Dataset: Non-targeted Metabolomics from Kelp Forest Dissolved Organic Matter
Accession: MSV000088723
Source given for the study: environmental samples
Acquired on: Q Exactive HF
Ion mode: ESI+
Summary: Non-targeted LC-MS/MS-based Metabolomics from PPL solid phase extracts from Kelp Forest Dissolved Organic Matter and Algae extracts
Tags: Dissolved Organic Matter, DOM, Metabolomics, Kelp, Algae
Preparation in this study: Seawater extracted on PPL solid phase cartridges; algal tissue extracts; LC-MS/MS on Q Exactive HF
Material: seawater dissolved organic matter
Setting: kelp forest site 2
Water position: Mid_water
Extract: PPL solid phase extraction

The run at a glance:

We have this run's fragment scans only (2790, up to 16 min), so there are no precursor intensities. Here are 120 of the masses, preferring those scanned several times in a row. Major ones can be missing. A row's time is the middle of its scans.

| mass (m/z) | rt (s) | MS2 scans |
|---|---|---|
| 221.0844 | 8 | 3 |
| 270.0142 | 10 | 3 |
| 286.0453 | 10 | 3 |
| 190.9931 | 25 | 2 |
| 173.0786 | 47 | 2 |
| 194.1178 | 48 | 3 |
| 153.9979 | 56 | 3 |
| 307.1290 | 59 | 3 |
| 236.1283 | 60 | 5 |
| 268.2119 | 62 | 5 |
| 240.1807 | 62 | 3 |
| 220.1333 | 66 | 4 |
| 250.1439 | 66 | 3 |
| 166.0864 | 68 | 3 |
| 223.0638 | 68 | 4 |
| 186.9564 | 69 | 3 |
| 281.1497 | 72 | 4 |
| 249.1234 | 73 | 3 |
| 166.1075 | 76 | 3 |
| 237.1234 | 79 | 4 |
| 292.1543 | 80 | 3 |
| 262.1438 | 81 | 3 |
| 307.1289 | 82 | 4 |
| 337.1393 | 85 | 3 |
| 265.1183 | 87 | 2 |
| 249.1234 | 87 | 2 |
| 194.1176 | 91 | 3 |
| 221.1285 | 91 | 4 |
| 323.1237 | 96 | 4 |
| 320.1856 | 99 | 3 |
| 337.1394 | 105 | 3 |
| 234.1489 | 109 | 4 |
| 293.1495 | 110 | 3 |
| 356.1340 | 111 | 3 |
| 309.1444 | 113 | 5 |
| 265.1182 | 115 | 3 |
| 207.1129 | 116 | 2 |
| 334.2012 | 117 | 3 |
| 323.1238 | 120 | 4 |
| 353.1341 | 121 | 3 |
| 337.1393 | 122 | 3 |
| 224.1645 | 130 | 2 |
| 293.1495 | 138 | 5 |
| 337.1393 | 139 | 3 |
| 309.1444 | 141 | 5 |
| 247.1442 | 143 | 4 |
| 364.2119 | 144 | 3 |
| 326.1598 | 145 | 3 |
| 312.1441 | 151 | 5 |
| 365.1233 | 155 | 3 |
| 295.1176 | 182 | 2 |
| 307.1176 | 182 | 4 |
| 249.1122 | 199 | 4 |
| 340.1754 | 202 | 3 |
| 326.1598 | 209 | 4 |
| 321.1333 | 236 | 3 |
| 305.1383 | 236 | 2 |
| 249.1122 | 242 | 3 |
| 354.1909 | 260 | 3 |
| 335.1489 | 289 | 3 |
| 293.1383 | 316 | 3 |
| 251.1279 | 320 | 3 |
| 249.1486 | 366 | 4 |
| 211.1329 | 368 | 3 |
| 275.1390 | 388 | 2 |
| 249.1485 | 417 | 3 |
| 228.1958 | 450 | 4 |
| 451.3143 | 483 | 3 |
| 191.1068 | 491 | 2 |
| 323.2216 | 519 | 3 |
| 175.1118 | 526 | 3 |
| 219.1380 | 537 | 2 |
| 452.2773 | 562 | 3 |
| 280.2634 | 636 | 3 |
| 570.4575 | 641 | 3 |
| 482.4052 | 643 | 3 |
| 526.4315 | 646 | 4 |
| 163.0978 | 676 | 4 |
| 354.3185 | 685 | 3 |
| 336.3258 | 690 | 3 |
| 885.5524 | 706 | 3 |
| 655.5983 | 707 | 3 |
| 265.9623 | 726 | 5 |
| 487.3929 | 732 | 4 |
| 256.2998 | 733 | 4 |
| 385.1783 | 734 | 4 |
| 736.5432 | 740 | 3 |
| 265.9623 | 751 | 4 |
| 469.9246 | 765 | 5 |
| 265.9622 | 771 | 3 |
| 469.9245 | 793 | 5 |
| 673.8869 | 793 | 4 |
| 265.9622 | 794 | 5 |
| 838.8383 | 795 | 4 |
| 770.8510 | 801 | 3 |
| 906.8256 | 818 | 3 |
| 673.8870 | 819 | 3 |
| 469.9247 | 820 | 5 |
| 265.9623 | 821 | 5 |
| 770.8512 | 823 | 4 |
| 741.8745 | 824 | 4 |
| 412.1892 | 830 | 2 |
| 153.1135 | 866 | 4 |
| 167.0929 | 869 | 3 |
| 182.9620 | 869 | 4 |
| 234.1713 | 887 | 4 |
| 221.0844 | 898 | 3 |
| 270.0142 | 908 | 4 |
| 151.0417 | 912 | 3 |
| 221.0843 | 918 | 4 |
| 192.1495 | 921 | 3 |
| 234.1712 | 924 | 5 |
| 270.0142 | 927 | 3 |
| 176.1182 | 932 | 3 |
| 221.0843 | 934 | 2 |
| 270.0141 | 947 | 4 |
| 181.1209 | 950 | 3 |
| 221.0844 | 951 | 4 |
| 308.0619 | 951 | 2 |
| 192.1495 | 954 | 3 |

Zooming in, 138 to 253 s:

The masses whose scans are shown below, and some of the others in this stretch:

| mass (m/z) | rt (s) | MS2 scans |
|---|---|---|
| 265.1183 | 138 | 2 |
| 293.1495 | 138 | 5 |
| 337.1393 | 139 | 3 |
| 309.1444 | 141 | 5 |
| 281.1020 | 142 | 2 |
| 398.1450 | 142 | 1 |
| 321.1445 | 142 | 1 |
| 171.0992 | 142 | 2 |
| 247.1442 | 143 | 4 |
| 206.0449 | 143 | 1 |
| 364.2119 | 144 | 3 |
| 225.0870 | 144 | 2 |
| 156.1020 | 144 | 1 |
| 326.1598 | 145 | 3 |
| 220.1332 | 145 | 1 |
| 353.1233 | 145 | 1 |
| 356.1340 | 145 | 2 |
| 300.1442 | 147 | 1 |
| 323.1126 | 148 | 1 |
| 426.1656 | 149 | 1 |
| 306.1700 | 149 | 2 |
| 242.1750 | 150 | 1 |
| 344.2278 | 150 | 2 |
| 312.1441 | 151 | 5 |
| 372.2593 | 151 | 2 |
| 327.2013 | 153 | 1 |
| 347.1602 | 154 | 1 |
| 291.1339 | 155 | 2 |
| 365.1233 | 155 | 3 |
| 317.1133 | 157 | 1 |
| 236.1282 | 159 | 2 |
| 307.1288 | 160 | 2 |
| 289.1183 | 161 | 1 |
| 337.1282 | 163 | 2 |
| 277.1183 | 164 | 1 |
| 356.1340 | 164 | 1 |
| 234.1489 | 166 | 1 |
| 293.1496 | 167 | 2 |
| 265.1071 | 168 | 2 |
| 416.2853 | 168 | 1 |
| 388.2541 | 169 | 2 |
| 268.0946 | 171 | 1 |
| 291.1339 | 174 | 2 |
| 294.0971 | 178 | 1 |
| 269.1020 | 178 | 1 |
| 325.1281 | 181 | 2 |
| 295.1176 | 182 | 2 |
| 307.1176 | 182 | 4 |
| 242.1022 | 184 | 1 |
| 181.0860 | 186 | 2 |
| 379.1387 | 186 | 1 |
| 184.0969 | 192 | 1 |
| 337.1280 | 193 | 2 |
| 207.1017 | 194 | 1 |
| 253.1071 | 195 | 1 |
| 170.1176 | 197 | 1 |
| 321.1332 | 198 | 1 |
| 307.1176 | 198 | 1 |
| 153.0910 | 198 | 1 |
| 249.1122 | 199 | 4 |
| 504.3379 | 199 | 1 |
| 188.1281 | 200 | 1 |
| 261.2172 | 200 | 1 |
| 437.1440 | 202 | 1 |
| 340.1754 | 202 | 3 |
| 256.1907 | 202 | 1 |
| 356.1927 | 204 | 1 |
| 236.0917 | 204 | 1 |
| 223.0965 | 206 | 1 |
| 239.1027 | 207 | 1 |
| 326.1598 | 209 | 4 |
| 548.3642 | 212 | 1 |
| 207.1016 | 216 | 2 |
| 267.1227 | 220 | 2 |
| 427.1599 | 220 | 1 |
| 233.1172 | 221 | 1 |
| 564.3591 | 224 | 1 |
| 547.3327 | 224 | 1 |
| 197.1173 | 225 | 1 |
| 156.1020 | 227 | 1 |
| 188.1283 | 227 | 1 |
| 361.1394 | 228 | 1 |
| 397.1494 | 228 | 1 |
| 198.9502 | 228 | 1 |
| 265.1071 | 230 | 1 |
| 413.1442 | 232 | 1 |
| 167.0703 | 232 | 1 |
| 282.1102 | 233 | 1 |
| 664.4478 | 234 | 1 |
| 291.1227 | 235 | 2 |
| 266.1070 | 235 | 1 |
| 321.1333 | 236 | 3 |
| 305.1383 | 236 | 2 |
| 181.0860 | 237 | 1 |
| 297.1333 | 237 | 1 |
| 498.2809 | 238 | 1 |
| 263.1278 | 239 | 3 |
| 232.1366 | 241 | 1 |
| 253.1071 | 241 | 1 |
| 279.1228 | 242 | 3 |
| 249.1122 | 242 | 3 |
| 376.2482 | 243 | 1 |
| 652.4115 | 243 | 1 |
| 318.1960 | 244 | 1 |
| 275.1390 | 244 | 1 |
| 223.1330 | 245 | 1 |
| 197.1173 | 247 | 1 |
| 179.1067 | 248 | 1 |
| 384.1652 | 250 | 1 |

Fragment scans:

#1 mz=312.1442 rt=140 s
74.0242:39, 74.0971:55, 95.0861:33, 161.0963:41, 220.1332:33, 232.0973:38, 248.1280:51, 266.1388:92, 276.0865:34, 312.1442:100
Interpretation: C15H22NO6+; most likely C15H21NO6 as [M+H]+. No structure assigned.
Chance of each structure for C15H21NO6 [M+H]+:
- Domoic acid, CC(=CC=CC(C)C(=O)O)C1CNC(C(=O)O)C1CC(=O)O, p=0.36
- something else, p=0.64
Peaks:
- 312.1442 C15H22NO6+ precursor
- 266.1388 C14H20NO4+ (loss of CH2O2)
- 248.1280 C14H18NO3+ (loss of CH2O2 + H2O)
- 232.0973 C13H14NO3+
- 220.1332 C13H18NO2+ (loss of C2H4O4)
- 161.0963 C11H13O+ (loss of C4H9NO5)
- 95.0861 C7H11+
- 74.0971 C4H12N+
- 74.0242 C2H4NO2+

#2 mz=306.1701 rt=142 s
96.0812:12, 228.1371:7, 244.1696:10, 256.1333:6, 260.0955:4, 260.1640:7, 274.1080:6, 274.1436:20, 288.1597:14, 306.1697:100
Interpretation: C17H24NO4+; most likely C17H23NO4 as [M+H]+. No structure assigned.
Peaks:
- 306.1697 C17H24NO4+ precursor
- 288.1597 C17H22NO3+ (loss of H2O)
- 274.1436 C16H20NO3+ (loss of CH4O)
- 256.1333 C16H18NO2+
- 244.1696 C16H22NO+ (loss of CH2O3)
- 96.0812 C6H10N+

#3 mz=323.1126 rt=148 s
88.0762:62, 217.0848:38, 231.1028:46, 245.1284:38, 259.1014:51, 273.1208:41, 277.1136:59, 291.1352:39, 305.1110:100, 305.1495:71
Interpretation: Small ions: 88.0762 C4H10NO+.

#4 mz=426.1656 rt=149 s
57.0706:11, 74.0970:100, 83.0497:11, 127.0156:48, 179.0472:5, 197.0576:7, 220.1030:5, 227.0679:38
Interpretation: Small ions: 83.0497 C5H7O+, 74.0970 C4H12N+.

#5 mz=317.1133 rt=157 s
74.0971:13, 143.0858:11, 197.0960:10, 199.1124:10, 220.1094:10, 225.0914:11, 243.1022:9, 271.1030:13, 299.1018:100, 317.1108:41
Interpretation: Small ions: 143.0858 C11H11+, 74.0971 C4H12N+.

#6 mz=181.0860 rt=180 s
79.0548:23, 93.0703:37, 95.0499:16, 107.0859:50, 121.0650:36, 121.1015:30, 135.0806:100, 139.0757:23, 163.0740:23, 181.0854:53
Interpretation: The ion is C10H13O3+.
Peaks:
- 181.0854 C10H13O3+ precursor
- 139.0757 C8H11O2+ (loss of C2H2O)
- 135.0806 C9H11O+ (loss of CH2O2)
- 121.0650 C8H9O+ (loss of C2H4O2)
- 107.0859 C8H11+ (loss of C2H2O3)
- 95.0499 C6H7O+ (loss of C4H6O2)
- 93.0703 C7H9+ (loss of C3H4O3)
- 79.0548 C6H7+ (loss of C4H6O3)

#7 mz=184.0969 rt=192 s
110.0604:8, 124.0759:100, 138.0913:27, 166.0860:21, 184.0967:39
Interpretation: C9H14NO3+; most likely C9H13NO3 as [M+H]+. No structure assigned.
Chance of each structure for C9H13NO3 [M+H]+:
- CC1(C)OC(=O)C2C(=O)NCCC21, p=0.07
- O=C(O)CC12CCCN1C(=O)CC2 (in silico), p=0.04
- something else, p=0.89
Peaks:
- 184.0967 C9H14NO3+ precursor
- 166.0860 C9H12NO2+ (loss of H2O)
- 138.0913 C8H12NO+ (loss of CH2O2)
- 124.0759 C7H10NO+ (loss of C2H4O2)
- 110.0604 C6H8NO+ (loss of C3H6O2)

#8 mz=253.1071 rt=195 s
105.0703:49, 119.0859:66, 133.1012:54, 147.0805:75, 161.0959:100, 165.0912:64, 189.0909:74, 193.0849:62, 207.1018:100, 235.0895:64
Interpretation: The ion is C13H17O5+.
Peaks:
- 207.1018 C12H15O3+ (loss of CH2O2)
- 189.0909 C12H13O2+ (loss of CH2O2 + H2O)
- 165.0912 C10H13O2+ (loss of C3H4O3)
- 161.0959 C11H13O+ (loss of C2H4O4)
- 147.0805 C10H11O+ (loss of C3H6O4)
- 133.1012 C10H13+ (loss of C3H4O5)
- 119.0859 C9H11+ (loss of C4H6O5)
- 105.0703 C8H9+ (loss of C5H8O5)

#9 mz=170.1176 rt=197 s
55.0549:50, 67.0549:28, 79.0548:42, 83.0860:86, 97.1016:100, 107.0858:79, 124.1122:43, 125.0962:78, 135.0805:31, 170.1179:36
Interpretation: Level 3: related to the [M+H-H2O]+ ion of Azelaic acid, O=C(O)CCCCCCCC(=O)O, with +HN -O (-0.9840 Da). That gives C9H16NO2+. The scaffold is a hypothesis.
Peaks:
- 170.1179 C9H16NO2+ precursor
- 135.0805 C9H11O+ (loss of H2O + NH3)
- 125.0962 C8H13O+ (loss of CH3NO)
- 124.1122 C8H14N+ (loss of CH2O2)
- 107.0858 C8H11+ (loss of CH5NO2)
- 97.1016 C7H13+ (loss of C2H3NO2)
- 83.0860 C6H11+ (loss of C3H5NO2)
- 79.0548 C6H7+ (loss of C3H9NO2)
- 67.0549 C5H7+ (loss of C4H9NO2)
- 55.0549 C4H7+ (loss of C5H9NO2)

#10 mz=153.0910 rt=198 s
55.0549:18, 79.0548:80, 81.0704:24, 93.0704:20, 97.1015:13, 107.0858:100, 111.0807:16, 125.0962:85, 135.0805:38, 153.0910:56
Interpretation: The ion is C9H13O2+. May be an in-source fragment.
Peaks:
- 153.0910 C9H13O2+ precursor
- 135.0805 C9H11O+ (loss of H2O)
- 125.0962 C8H13O+ (loss of CO)
- 111.0807 C7H11O+ (loss of C2H2O)
- 107.0858 C8H11+ (loss of CH2O2)
- 97.1015 C7H13+ (loss of C2O2)
- 93.0704 C7H9+ (loss of C2H4O2)
- 81.0704 C6H9+ (loss of C3H4O2)
- 79.0548 C6H7+ (loss of C3H6O2)
- 55.0549 C4H7+ (loss of C5H6O2)

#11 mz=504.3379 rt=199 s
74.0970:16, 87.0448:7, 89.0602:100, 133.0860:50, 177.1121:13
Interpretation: C22H50NO11+; most likely C22H46O11 as [M+NH4]+. No structure assigned. Likely class: Organooxygen compounds.
Chance of each structure for C22H46O11 [M+NH4]+:
- CCOCCOCCOCCOCCOCCOCCOCCOCCOCCOCCO, p=0.50
- CCC(O)COCCOCCOCCOCCOCCOCCOCCOCCOCCO, p=0.04
- something else, p=0.46
Peaks:
- 177.1121 C8H17O4+
- 133.0860 C6H13O3+
- 89.0602 C4H9O2+
- 87.0448 C4H7O2+

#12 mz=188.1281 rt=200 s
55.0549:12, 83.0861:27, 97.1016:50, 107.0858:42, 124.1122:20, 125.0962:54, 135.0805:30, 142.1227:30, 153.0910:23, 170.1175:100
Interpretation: Tentatively 9-amino-9-oxononanoic acid, NC(=O)CCCCCCCC(=O)O (C9H17NO3, [M+H]+). Likely class: Fatty Acyls.
Chance of each structure for C9H17NO3 [M+H]+:
- 9-amino-9-oxononanoic acid, NC(=O)CCCCCCCC(=O)O, p=0.52
- 8-amino-7-oxononanoic acid, CC(N)C(=O)CCCCCC(=O)O, p=0.07
- 8-amino-2-methyl-8-oxooctanoic acid, CC(CCCCCC(N)=O)C(=O)O, p=0.05
- something else, p=0.36
Peaks:
- 170.1175 C9H16NO2+ (loss of H2O)
- 153.0910 C9H13O2+ (loss of H2O + NH3)
- 142.1227 C8H16NO+ (loss of CH2O2)
- 135.0805 C9H11O+ (loss of 2 H2O + NH3)
- 125.0962 C8H13O+ (loss of CH5NO2)
- 124.1122 C8H14N+ (loss of CH2O2 + H2O)
- 107.0858 C8H11+
- 97.1016 C7H13+ (loss of C2H5NO3)
- 83.0861 C6H11+ (loss of C3H7NO3)
- 55.0549 C4H7+ (loss of C5H11NO3)

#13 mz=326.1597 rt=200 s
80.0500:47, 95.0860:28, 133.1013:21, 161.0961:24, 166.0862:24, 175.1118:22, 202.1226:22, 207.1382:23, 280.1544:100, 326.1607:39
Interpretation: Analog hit: 3-Pyrrolidineacetic acid, 2-carboxy-4-[(1Z,3E,5R)-5-carboxy-1-methyl-1,3-hexadien-1-yl]-, (2S,3S,4S)- | CC(=CC=CC(C)C(=O)O)C1CNC(C(=O)O)C1CC(=O)O | [M+H]+ | delta +14.0157 | +CH2. That gives C16H23NO6 ([M+H]+). Most simply one more CH2 (methylated form or homolog), position undetermined. The scaffold is a hypothesis.
Peaks:
- 326.1607 C16H24NO6+ precursor
- 280.1544 C15H22NO4+ (loss of CH2O2)
- 207.1382 C13H19O2+ (loss of C3H5NO4)
- 202.1226 C13H16NO+ (loss of C3H8O5)
- 175.1118 C12H15O+ (loss of C4H9NO5)
- 166.0862 C9H12NO2+ (loss of C7H12O4)
- 161.0961 C11H13O+ (loss of C5H11NO5)
- 133.1013 C10H13+ (loss of C6H11NO6)
- 95.0860 C7H11+
- 80.0500 C5H6N+

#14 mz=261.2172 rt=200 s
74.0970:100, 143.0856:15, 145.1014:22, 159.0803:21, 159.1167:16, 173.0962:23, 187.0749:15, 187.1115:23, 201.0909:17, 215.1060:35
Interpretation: Small ions: 74.0970 C4H12N+.

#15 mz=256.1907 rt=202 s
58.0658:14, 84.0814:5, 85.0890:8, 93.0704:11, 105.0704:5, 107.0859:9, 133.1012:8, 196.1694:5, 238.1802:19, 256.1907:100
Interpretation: The ion is C14H26NO3+.
Peaks:
- 256.1907 C14H26NO3+ precursor
- 238.1802 C14H24NO2+ (loss of H2O)
- 196.1694 C12H22NO+ (loss of C2H4O2)
- 133.1012 C10H13+
- 107.0859 C8H11+ (loss of C6H15NO3)
- 105.0704 C8H9+
- 93.0704 C7H9+ (loss of C7H17NO3)
- 84.0814 C5H10N+ (loss of C9H16O3)
- 58.0658 C3H8N+ (loss of C11H18O3)

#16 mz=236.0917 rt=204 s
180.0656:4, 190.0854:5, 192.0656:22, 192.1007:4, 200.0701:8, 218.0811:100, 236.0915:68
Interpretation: The ion is C12H14NO4+.
Peaks:
- 236.0915 C12H14NO4+ precursor
- 218.0811 C12H12NO3+ (loss of H2O)
- 192.0656 C10H10NO3+ (loss of C2H4O)
- 180.0656 C9H10NO3+ (loss of C3H4O)

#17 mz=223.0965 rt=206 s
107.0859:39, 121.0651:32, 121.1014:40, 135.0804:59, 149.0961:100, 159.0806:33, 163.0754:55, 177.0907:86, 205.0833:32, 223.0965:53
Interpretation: The ion is C12H15O4+.
Peaks:
- 223.0965 C12H15O4+ precursor
- 177.0907 C11H13O2+ (loss of CH2O2)
- 163.0754 C10H11O2+ (loss of C2H4O2)
- 159.0806 C11H11O+ (loss of CH2O2 + H2O)
- 149.0961 C10H13O+ (loss of C2H2O3)
- 135.0804 C9H11O+ (loss of C3H4O3)
- 121.1014 C9H13+ (loss of C3H2O4)
- 121.0651 C8H9O+ (loss of C4H6O3)
- 107.0859 C8H11+ (loss of C4H4O4)

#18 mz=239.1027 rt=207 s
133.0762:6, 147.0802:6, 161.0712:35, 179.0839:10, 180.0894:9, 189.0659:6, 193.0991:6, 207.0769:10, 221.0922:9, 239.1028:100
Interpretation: C11H15N2O4+; most likely C11H14N2O4 as [M+H]+. No structure assigned.
Chance of each structure for C11H14N2O4 [M+H]+:
- 3-[5-(3-methoxy-3-oxopropyl)pyrazin-2-yl]propanoic acid, COC(=O)CCc1cnc(CCC(=O)O)cn1, p=0.17
- something else, p=0.83
Peaks:
- 239.1028 C11H15N2O4+ precursor
- 221.0922 C11H13N2O3+ (loss of H2O)
- 207.0769 C10H11N2O3+ (loss of CH4O)
- 189.0659 C10H9N2O2+
- 180.0894 C9H12N2O2+•
- 161.0712 C9H9N2O+ (loss of C2H6O3)
- 147.0802 C10H11O+ (loss of CH4N2O3)
- 133.0762 C8H9N2+ (loss of C3H6O4)

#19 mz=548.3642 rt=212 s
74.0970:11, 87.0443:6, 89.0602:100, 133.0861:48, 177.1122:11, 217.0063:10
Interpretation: C24H54NO12+; most likely C24H50O12 as [M+NH4]+. No structure assigned. Likely class: Organooxygen compounds.
Chance of each structure for C24H50O12 [M+NH4]+:
- CCOCCOCCOCCOCCOCCOCCOCCOCCOCCOCCOCCO (in silico), p=0.13
- something else, p=0.87
Peaks:
- 177.1122 C8H17O4+
- 133.0861 C6H13O3+
- 89.0602 C4H9O2+
- 87.0443 C4H7O2+

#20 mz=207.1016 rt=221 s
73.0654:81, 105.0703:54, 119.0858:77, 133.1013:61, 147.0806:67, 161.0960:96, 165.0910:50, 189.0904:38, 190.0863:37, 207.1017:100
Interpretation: The ion is C12H15O3+.
Peaks:
- 207.1017 C12H15O3+ precursor
- 165.0910 C10H13O2+ (loss of C2H2O)
- 161.0960 C11H13O+ (loss of CH2O2)
- 147.0806 C10H11O+ (loss of C2H4O2)
- 133.1013 C10H13+ (loss of C2H2O3)
- 119.0858 C9H11+ (loss of C3H4O3)
- 105.0703 C8H9+ (loss of C4H6O3)
- 73.0654 C4H9O+ (loss of C8H6O2)

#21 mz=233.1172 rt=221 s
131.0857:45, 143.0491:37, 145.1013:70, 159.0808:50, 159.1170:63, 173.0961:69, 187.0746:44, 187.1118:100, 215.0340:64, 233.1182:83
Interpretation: The ion is C14H17O3+.
Peaks:
- 233.1182 C14H17O3+ precursor
- 187.1118 C13H15O+ (loss of CH2O2)
- 173.0961 C12H13O+ (loss of C2H4O2)
- 159.1170 C12H15+ (loss of C2H2O3)
- 159.0808 C11H11O+ (loss of C3H6O2)
- 145.1013 C11H13+ (loss of C3H4O3)
- 143.0491 C10H7O+ (loss of C4H10O2)
- 131.0857 C10H11+ (loss of C4H6O3)

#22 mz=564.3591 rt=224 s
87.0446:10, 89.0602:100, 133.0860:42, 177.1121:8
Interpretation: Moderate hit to dodecaethylene glycol, OCCOCCOCCOCCOCCOCCOCCOCCOCCOCCOCCOCCO; C24H50O13 as [M+NH4]+. The formula is firmer than the structure. Belongs to Organic oxygen compounds / Organooxygen compounds.
Peaks:
- 177.1121 C8H17O4+
- 133.0860 C6H13O3+
- 89.0602 C4H9O2+
- 87.0446 C4H7O2+

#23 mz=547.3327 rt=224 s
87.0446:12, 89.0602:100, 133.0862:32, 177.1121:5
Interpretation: Elutes with scan 22, and the two masses fit one molecule, C24H50O13, as [M+NH4]+ there and [M+H]+ here. Likely dodecaethylene glycol, OCCOCCOCCOCCOCCOCCOCCOCCOCCOCCOCCOCCO (C24H50O13, [M+H]+). Likely class: Organooxygen compounds.
Chance of each structure for C24H50O13 [M+H]+:
- dodecaethylene glycol, OCCOCCOCCOCCOCCOCCOCCOCCOCCOCCOCCOCCO, p=0.84
- something else, p=0.16
Peaks:
- 177.1121 C8H17O4+ (piece *CCOCCOCCOCCO)
- 133.0862 C6H13O3+ (piece *CCOCCOCCO)
- 89.0602 C4H9O2+ (piece *CCOCCO)
- 87.0446 C4H7O2+

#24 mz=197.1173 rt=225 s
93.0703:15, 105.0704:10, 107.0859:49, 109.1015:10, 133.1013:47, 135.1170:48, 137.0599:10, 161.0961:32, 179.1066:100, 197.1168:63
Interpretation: Putatively Loliolide (C11H16O3, [M+H]+): CC1(C)CC(O)CC2(C)OC(=O)C=C12.
Peaks:
- 197.1168 C11H17O3+ precursor
- 179.1066 C11H15O2+ (loss of H2O)
- 161.0961 C11H13O+ (loss of 2 H2O)
- 137.0599 C8H9O2+ (loss of C3H8O)
- 135.1170 C10H15+ (loss of CH2O3)
- 133.1013 C10H13+ (loss of CH2O2 + H2O)
- 109.1015 C8H13+ (loss of C3H4O3)
- 107.0859 C8H11+ (loss of C3H6O3)
- 105.0704 C8H9+ (loss of C3H8O3)
- 93.0703 C7H9+ (loss of C4H8O3)

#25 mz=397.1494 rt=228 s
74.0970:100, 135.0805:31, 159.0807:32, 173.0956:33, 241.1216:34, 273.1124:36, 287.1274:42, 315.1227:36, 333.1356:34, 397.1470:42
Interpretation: C19H25O9+; most likely C19H24O9 as [M+H]+. No structure assigned.
Peaks:
- 397.1470 C19H25O9+ precursor
- 315.1227 C18H19O5+
- 273.1124 C16H17O4+ (loss of C3H8O5)
- 173.0956 C12H13O+
- 159.0807 C11H11O+
- 135.0805 C9H11O+

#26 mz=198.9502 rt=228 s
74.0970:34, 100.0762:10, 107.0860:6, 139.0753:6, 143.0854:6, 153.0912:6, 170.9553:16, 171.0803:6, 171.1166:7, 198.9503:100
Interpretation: Losses from the precursor: CO to 170.9553.

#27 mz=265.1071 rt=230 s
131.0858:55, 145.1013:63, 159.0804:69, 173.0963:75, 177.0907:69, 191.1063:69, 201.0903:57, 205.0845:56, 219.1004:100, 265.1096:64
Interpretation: Losses from the precursor: C2H2O3 to 191.1063. Small ions: 159.0804 C11H11O+, 145.1013 C11H13+, 131.0858 C10H11+.

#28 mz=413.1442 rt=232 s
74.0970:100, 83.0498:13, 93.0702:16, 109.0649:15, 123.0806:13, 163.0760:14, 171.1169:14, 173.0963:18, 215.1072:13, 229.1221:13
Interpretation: Ion formula probably C19H25O10+.
Peaks:
- 229.1221 C15H17O2+ (loss of C4H8O8)
- 215.1072 C14H15O2+ (loss of C5H10O8)
- 173.0963 C12H13O+
- 171.1169 C13H15+
- 163.0760 C10H11O2+
- 123.0806 C8H11O+
- 109.0649 C7H9O+
- 93.0702 C7H9+
- 83.0498 C5H7O+

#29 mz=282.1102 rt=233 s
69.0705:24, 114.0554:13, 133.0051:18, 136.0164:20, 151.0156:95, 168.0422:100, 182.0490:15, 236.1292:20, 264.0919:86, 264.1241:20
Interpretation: Likely calcium adduct ion: CaC8H22N2O6+.

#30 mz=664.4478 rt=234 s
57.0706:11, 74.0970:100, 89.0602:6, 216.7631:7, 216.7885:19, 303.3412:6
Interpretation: Small ions: 89.0602 C4H9O2+, 74.0970 C4H12N+.

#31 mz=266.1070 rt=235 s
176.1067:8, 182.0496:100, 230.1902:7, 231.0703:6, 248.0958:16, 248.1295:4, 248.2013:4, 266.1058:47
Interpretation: Ion formula probably C11H16N5OS+. This spectrum alone may not be enough to confirm it.
Chance of each structure for C11H15N5OS [M+H]+:
- CSc1nc(NCC=C(C)CO)c2[nH]cnc2n1, p=0.44
- something else, p=0.56
Peaks:
- 266.1058 C11H16N5OS+ precursor
- 231.0703 C11H11N4S+ (loss of H2O + NH3)
- 182.0496 C6H8N5S+ (loss of C5H8O)

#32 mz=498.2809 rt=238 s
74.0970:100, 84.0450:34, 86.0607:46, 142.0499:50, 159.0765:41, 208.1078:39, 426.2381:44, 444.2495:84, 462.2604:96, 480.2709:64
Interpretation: Candidate ion formulas, none certain: C24H40N3O8+ 0.86. Top candidate: [M+H]+ of C24H39N3O8. Assuming C24H40N3O8+: assigned product ions: 480.2709 C24H38N3O7+, 462.2604 C24H36N3O6+, 444.2495 C24H34N3O5+, 208.1078 C10H14N3O2+, 159.0765 C6H11N2O3+, 142.0499 C6H8NO3+, 86.0607 C4H8NO+, 84.0450 C4H6NO+, 74.0970 C4H12N+. Losses from the precursor: H2O to 480.2709, 2 H2O to 462.2604, 3 H2O to 444.2495.

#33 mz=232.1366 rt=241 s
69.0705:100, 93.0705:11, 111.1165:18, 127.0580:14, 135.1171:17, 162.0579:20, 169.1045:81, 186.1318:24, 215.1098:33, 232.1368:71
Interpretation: Ion formula probably C11H22NO2S+. This spectrum alone may not be enough to confirm it.
Peaks:
- 232.1368 C11H22NO2S+ precursor
- 215.1098 C11H19O2S+ (loss of NH3)
- 186.1318 C10H20NS+ (loss of CH2O2)
- 169.1045 C10H17S+ (loss of CH5NO2)
- 162.0579 C6H12NO2S+ (loss of C5H10)
- 135.1171 C10H15+
- 127.0580 C7H11S+ (loss of C4H11NO2)
- 111.1165 C8H15+ (loss of C3H7NO2S)
- 93.0705 C7H9+
- 69.0705 C5H9+ (loss of C6H13NO2S)

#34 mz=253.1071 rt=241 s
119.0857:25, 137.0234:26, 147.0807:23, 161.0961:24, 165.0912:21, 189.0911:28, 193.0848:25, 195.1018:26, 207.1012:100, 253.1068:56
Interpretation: C13H17O5+; most likely C13H16O5 as [M+H]+. No structure assigned.
Peaks:
- 253.1068 C13H17O5+ precursor
- 207.1012 C12H15O3+ (loss of CH2O2)
- 195.1018 C11H15O3+ (loss of C2H2O2)
- 189.0911 C12H13O2+ (loss of CH2O2 + H2O)
- 165.0912 C10H13O2+ (loss of C3H4O3)
- 161.0961 C11H13O+ (loss of C2H4O4)
- 147.0807 C10H11O+ (loss of C3H6O4)
- 137.0234 C7H5O3+ (loss of C6H12O2)
- 119.0857 C9H11+ (loss of C4H6O5)

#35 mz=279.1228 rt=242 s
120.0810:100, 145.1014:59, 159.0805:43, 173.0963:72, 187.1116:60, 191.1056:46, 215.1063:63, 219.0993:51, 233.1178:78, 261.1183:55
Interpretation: Losses from the precursor: CH2O2 to 233.1178, CH2O2 + H2O to 215.1063. Small ions: 159.0805 C11H11O+, 145.1014 C11H13+, 120.0810 C8H10N+.

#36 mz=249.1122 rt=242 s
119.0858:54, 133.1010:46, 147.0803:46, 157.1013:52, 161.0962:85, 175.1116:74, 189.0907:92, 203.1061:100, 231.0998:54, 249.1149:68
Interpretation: Losses from the precursor: C2H4O2 to 189.0907, C2H2O3 to 175.1116. Small ions: 161.0962 C11H13O+, 157.1013 C12H13+, 119.0858 C9H11+.

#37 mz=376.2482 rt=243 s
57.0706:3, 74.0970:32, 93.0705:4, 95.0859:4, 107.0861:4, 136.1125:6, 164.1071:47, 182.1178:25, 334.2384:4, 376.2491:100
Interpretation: The ion is C22H34NO4+. A better scan would help confirm this.
Peaks:
- 376.2491 C22H34NO4+ precursor
- 334.2384 C20H32NO3+ (loss of C2H2O)
- 182.1178 C10H16NO2+ (loss of C12H18O2)
- 164.1071 C10H14NO+
- 136.1125 C9H14N+
- 107.0861 C8H11+
- 95.0859 C7H11+
- 93.0705 C7H9+
- 74.0970 C4H12N+
- 57.0706 C4H9+

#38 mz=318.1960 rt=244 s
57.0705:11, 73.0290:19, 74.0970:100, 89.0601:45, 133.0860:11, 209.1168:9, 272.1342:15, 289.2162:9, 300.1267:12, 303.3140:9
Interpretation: Small ions: 89.0601 C4H9O2+, 74.0970 C4H12N+, 73.0290 C3H5O2+, 57.0705 C4H9+.

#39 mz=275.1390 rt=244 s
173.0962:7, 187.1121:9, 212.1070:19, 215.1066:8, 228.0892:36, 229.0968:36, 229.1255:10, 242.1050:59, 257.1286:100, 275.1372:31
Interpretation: C15H19N2O3+; most likely C15H18N2O3 as [M+H]+. No structure assigned.
Peaks:
- 275.1372 C15H19N2O3+ precursor
- 257.1286 C15H17N2O2+ (loss of H2O)
- 242.1050 C14H14N2O2+•
- 228.0892 C13H12N2O2+•
- 215.1066 C14H15O2+ (loss of CH4N2O)
- 212.1070 C14H14NO+ (loss of CH5NO2)
- 187.1121 C13H15O+ (loss of C2H4N2O2)
- 173.0962 C12H13O+ (loss of C3H6N2O2)

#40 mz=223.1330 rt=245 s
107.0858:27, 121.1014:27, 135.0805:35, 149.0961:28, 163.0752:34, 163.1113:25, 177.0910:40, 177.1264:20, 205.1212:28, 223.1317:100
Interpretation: Losses from the precursor: C2H6O to 177.0910, C2H4O2 to 163.1113. Small ions: 149.0961 C10H13O+, 135.0805 C9H11O+, 121.1014 C9H13+, 107.0858 C8H11+.

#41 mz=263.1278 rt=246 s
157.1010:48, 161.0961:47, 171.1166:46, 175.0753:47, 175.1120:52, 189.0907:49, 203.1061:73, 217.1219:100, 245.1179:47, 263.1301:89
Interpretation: The ion is C15H19O4+.
Peaks:
- 263.1301 C15H19O4+ precursor
- 245.1179 C15H17O3+ (loss of H2O)
- 189.0907 C12H13O2+ (loss of C3H6O2)
- 175.1120 C12H15O+ (loss of C3H4O3)
- 175.0753 C11H11O2+ (loss of C4H8O2)
- 171.1166 C13H15+ (loss of C2H4O4)
- 161.0961 C11H13O+ (loss of C4H6O3)
- 157.1010 C12H13+ (loss of C3H6O4)

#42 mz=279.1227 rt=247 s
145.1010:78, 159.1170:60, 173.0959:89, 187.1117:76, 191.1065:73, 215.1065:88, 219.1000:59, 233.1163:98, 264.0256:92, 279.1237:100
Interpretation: The ion is C15H19O5+.
Peaks:
- 279.1237 C15H19O5+ precursor
- 215.1065 C14H15O2+ (loss of CH2O2 + H2O)
- 191.1065 C12H15O2+ (loss of C3H4O3)
- 187.1117 C13H15O+ (loss of C2H4O4)
- 173.0959 C12H13O+ (loss of C3H6O4)
- 159.1170 C12H15+ (loss of C3H4O5)
- 145.1010 C11H13+ (loss of C4H6O5)

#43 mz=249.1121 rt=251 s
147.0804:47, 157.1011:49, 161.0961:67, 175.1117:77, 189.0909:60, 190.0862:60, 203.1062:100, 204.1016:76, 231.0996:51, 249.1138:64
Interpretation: The ion is C14H17O4+.
Peaks:
- 249.1138 C14H17O4+ precursor
- 189.0909 C12H13O2+ (loss of C2H4O2)
- 175.1117 C12H15O+ (loss of C2H2O3)
- 161.0961 C11H13O+ (loss of C3H4O3)
- 157.1011 C12H13+ (loss of C2H4O4)
- 147.0804 C10H11O+ (loss of C4H6O3)

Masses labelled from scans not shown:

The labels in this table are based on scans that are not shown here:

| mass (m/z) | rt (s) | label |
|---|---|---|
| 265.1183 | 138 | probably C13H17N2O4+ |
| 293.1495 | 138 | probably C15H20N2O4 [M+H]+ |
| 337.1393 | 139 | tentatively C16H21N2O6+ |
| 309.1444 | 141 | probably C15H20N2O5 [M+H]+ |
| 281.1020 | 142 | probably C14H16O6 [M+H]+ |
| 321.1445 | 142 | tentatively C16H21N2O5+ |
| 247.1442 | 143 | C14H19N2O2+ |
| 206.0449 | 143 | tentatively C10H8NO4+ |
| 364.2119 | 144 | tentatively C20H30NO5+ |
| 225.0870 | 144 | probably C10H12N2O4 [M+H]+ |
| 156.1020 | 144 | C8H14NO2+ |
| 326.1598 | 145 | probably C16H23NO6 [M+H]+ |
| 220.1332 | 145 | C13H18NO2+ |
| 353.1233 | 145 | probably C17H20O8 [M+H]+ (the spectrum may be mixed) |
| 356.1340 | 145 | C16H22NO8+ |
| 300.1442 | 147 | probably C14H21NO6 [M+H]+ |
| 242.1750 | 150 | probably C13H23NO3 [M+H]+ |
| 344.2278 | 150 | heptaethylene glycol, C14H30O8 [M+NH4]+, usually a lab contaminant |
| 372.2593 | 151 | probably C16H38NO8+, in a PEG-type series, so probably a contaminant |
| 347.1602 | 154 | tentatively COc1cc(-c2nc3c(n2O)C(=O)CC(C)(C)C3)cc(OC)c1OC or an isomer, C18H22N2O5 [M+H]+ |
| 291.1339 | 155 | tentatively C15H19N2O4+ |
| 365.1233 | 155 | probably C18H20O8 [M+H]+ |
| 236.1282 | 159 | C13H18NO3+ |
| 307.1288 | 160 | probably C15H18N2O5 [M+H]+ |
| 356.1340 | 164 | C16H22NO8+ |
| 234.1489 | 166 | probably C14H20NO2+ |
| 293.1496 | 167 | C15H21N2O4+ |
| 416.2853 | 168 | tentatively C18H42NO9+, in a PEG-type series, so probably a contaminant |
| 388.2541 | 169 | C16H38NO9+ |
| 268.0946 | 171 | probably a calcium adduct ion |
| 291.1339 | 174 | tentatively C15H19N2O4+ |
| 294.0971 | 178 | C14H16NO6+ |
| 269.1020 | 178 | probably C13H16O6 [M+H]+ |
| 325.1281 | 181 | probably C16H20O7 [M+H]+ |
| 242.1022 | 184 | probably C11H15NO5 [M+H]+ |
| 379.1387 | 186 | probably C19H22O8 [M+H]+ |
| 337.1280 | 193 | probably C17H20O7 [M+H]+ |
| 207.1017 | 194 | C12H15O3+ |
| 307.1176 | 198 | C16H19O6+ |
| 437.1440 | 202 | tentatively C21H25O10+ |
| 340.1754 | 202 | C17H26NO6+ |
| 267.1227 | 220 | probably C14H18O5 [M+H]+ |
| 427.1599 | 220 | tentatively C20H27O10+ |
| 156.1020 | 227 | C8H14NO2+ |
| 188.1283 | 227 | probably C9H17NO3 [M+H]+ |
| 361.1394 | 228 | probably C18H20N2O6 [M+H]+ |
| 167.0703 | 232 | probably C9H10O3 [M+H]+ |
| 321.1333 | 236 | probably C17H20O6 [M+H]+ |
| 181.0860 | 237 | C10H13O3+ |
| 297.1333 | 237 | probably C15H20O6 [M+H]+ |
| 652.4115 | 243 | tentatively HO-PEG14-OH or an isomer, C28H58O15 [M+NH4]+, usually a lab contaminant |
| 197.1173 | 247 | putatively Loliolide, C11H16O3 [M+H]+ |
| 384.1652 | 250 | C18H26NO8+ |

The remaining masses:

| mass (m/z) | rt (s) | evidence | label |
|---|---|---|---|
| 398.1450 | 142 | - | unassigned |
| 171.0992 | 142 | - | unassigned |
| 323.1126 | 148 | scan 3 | unassigned |
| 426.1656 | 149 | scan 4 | unassigned |
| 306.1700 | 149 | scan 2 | probably C17H23NO4 [M+H]+ |
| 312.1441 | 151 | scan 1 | probably C15H21NO6 [M+H]+ |
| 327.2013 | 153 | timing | probably [M+H]+ of the molecule that gives 344.2278 (heptaethylene glycol), usually a lab contaminant |
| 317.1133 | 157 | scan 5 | unassigned |
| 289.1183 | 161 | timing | probably [M+H-H2O]+ of the molecule that gives 307.1288 (C15H18N2O5) |
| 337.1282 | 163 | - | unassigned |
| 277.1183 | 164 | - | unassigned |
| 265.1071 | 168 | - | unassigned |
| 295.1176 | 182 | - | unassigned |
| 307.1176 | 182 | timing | probably [M+H-H2O]+ of the molecule that gives 325.1281 (C16H20O7) |
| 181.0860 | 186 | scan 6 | C10H13O3+ |
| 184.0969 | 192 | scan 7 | probably C9H13NO3 [M+H]+ |
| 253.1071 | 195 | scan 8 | C13H17O5+ |
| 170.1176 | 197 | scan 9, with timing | probably [M+H-H2O]+ of the molecule that gives 188.1281 (tentatively 9-amino-9-oxononanoic acid) |
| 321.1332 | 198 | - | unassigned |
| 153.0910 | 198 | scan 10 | C9H13O2+ |
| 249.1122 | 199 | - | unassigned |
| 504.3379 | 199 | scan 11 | probably C22H46O11 [M+NH4]+, in a PEG-type series, so probably a contaminant |
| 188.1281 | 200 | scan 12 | tentatively 9-amino-9-oxononanoic acid, C9H17NO3 [M+H]+ |
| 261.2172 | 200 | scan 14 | unassigned |
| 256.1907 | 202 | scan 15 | C14H26NO3+ |
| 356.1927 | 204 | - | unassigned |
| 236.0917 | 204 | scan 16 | C12H14NO4+ |
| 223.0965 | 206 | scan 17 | C12H15O4+ |
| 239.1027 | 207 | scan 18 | probably C11H14N2O4 [M+H]+ |
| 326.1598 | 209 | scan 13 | probably C16H23NO6 [M+H]+ |
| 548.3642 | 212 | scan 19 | probably C24H50O12 [M+NH4]+, in a PEG-type series, so probably a contaminant |
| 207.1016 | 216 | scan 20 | C12H15O3+ |
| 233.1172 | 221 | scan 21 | C14H17O3+ |
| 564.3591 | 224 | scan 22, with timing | probably [M+NH4]+ of the molecule that gives 547.3327 (likely dodecaethylene glycol), usually a lab contaminant |
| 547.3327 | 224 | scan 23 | likely dodecaethylene glycol, C24H50O13 [M+H]+, usually a lab contaminant |
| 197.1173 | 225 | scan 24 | putatively Loliolide, C11H16O3 [M+H]+ |
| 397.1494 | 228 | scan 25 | probably C19H24O9 [M+H]+ |
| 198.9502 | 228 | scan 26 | unassigned |
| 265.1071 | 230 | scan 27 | unassigned |
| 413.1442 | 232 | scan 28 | tentatively C19H25O10+ |
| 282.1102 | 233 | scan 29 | probably a calcium adduct ion |
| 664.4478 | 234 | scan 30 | unassigned |
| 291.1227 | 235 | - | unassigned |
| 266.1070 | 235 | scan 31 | tentatively C11H16N5OS+ |
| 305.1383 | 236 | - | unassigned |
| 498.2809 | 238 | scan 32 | unassigned |
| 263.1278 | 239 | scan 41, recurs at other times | C15H19O4+ (perhaps background, or a peak's tail) |
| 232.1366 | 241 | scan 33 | tentatively C11H22NO2S+ |
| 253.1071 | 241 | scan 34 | probably C13H16O5 [M+H]+ |
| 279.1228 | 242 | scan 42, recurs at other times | C15H19O5+ (perhaps background, or a peak's tail) |
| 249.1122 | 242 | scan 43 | C14H17O4+ |
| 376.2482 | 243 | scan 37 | probably C22H34NO4+ |
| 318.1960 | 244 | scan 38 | unassigned |
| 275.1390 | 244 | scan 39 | probably C15H18N2O3 [M+H]+ |
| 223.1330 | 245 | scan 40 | unassigned |
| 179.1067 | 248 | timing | probably [M+H-H2O]+ of the molecule that gives 197.1173 (putatively Loliolide) |

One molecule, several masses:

- At 150 s, 2 masses probably come from one molecule, heptaethylene glycol (C14H30O8), usually a lab contaminant: 344.2278 [M+NH4]+ and 327.2013 [M+H]+.
- At 160 s, 2 masses probably come from one molecule, C15H18N2O5: 307.1288 [M+H]+ and 289.1183 [M+H-H2O]+.
- At 181 s, 2 masses probably come from one molecule, C16H20O7: 325.1281 [M+H]+ and 307.1176 [M+H-H2O]+.
- At 200 s, 2 masses probably come from one molecule, tentatively 9-amino-9-oxononanoic acid (C9H17NO3): 188.1281 [M+H]+ and 170.1176 [M+H-H2O]+.
- At 224 s, 2 masses probably come from one molecule, likely dodecaethylene glycol (C24H50O13), usually a lab contaminant: 547.3327 [M+H]+ and 564.3591 [M+NH4]+.
- At 247 s, 2 masses probably come from one molecule, putatively Loliolide (C11H16O3): 197.1173 [M+H]+ and 179.1067 [M+H-H2O]+.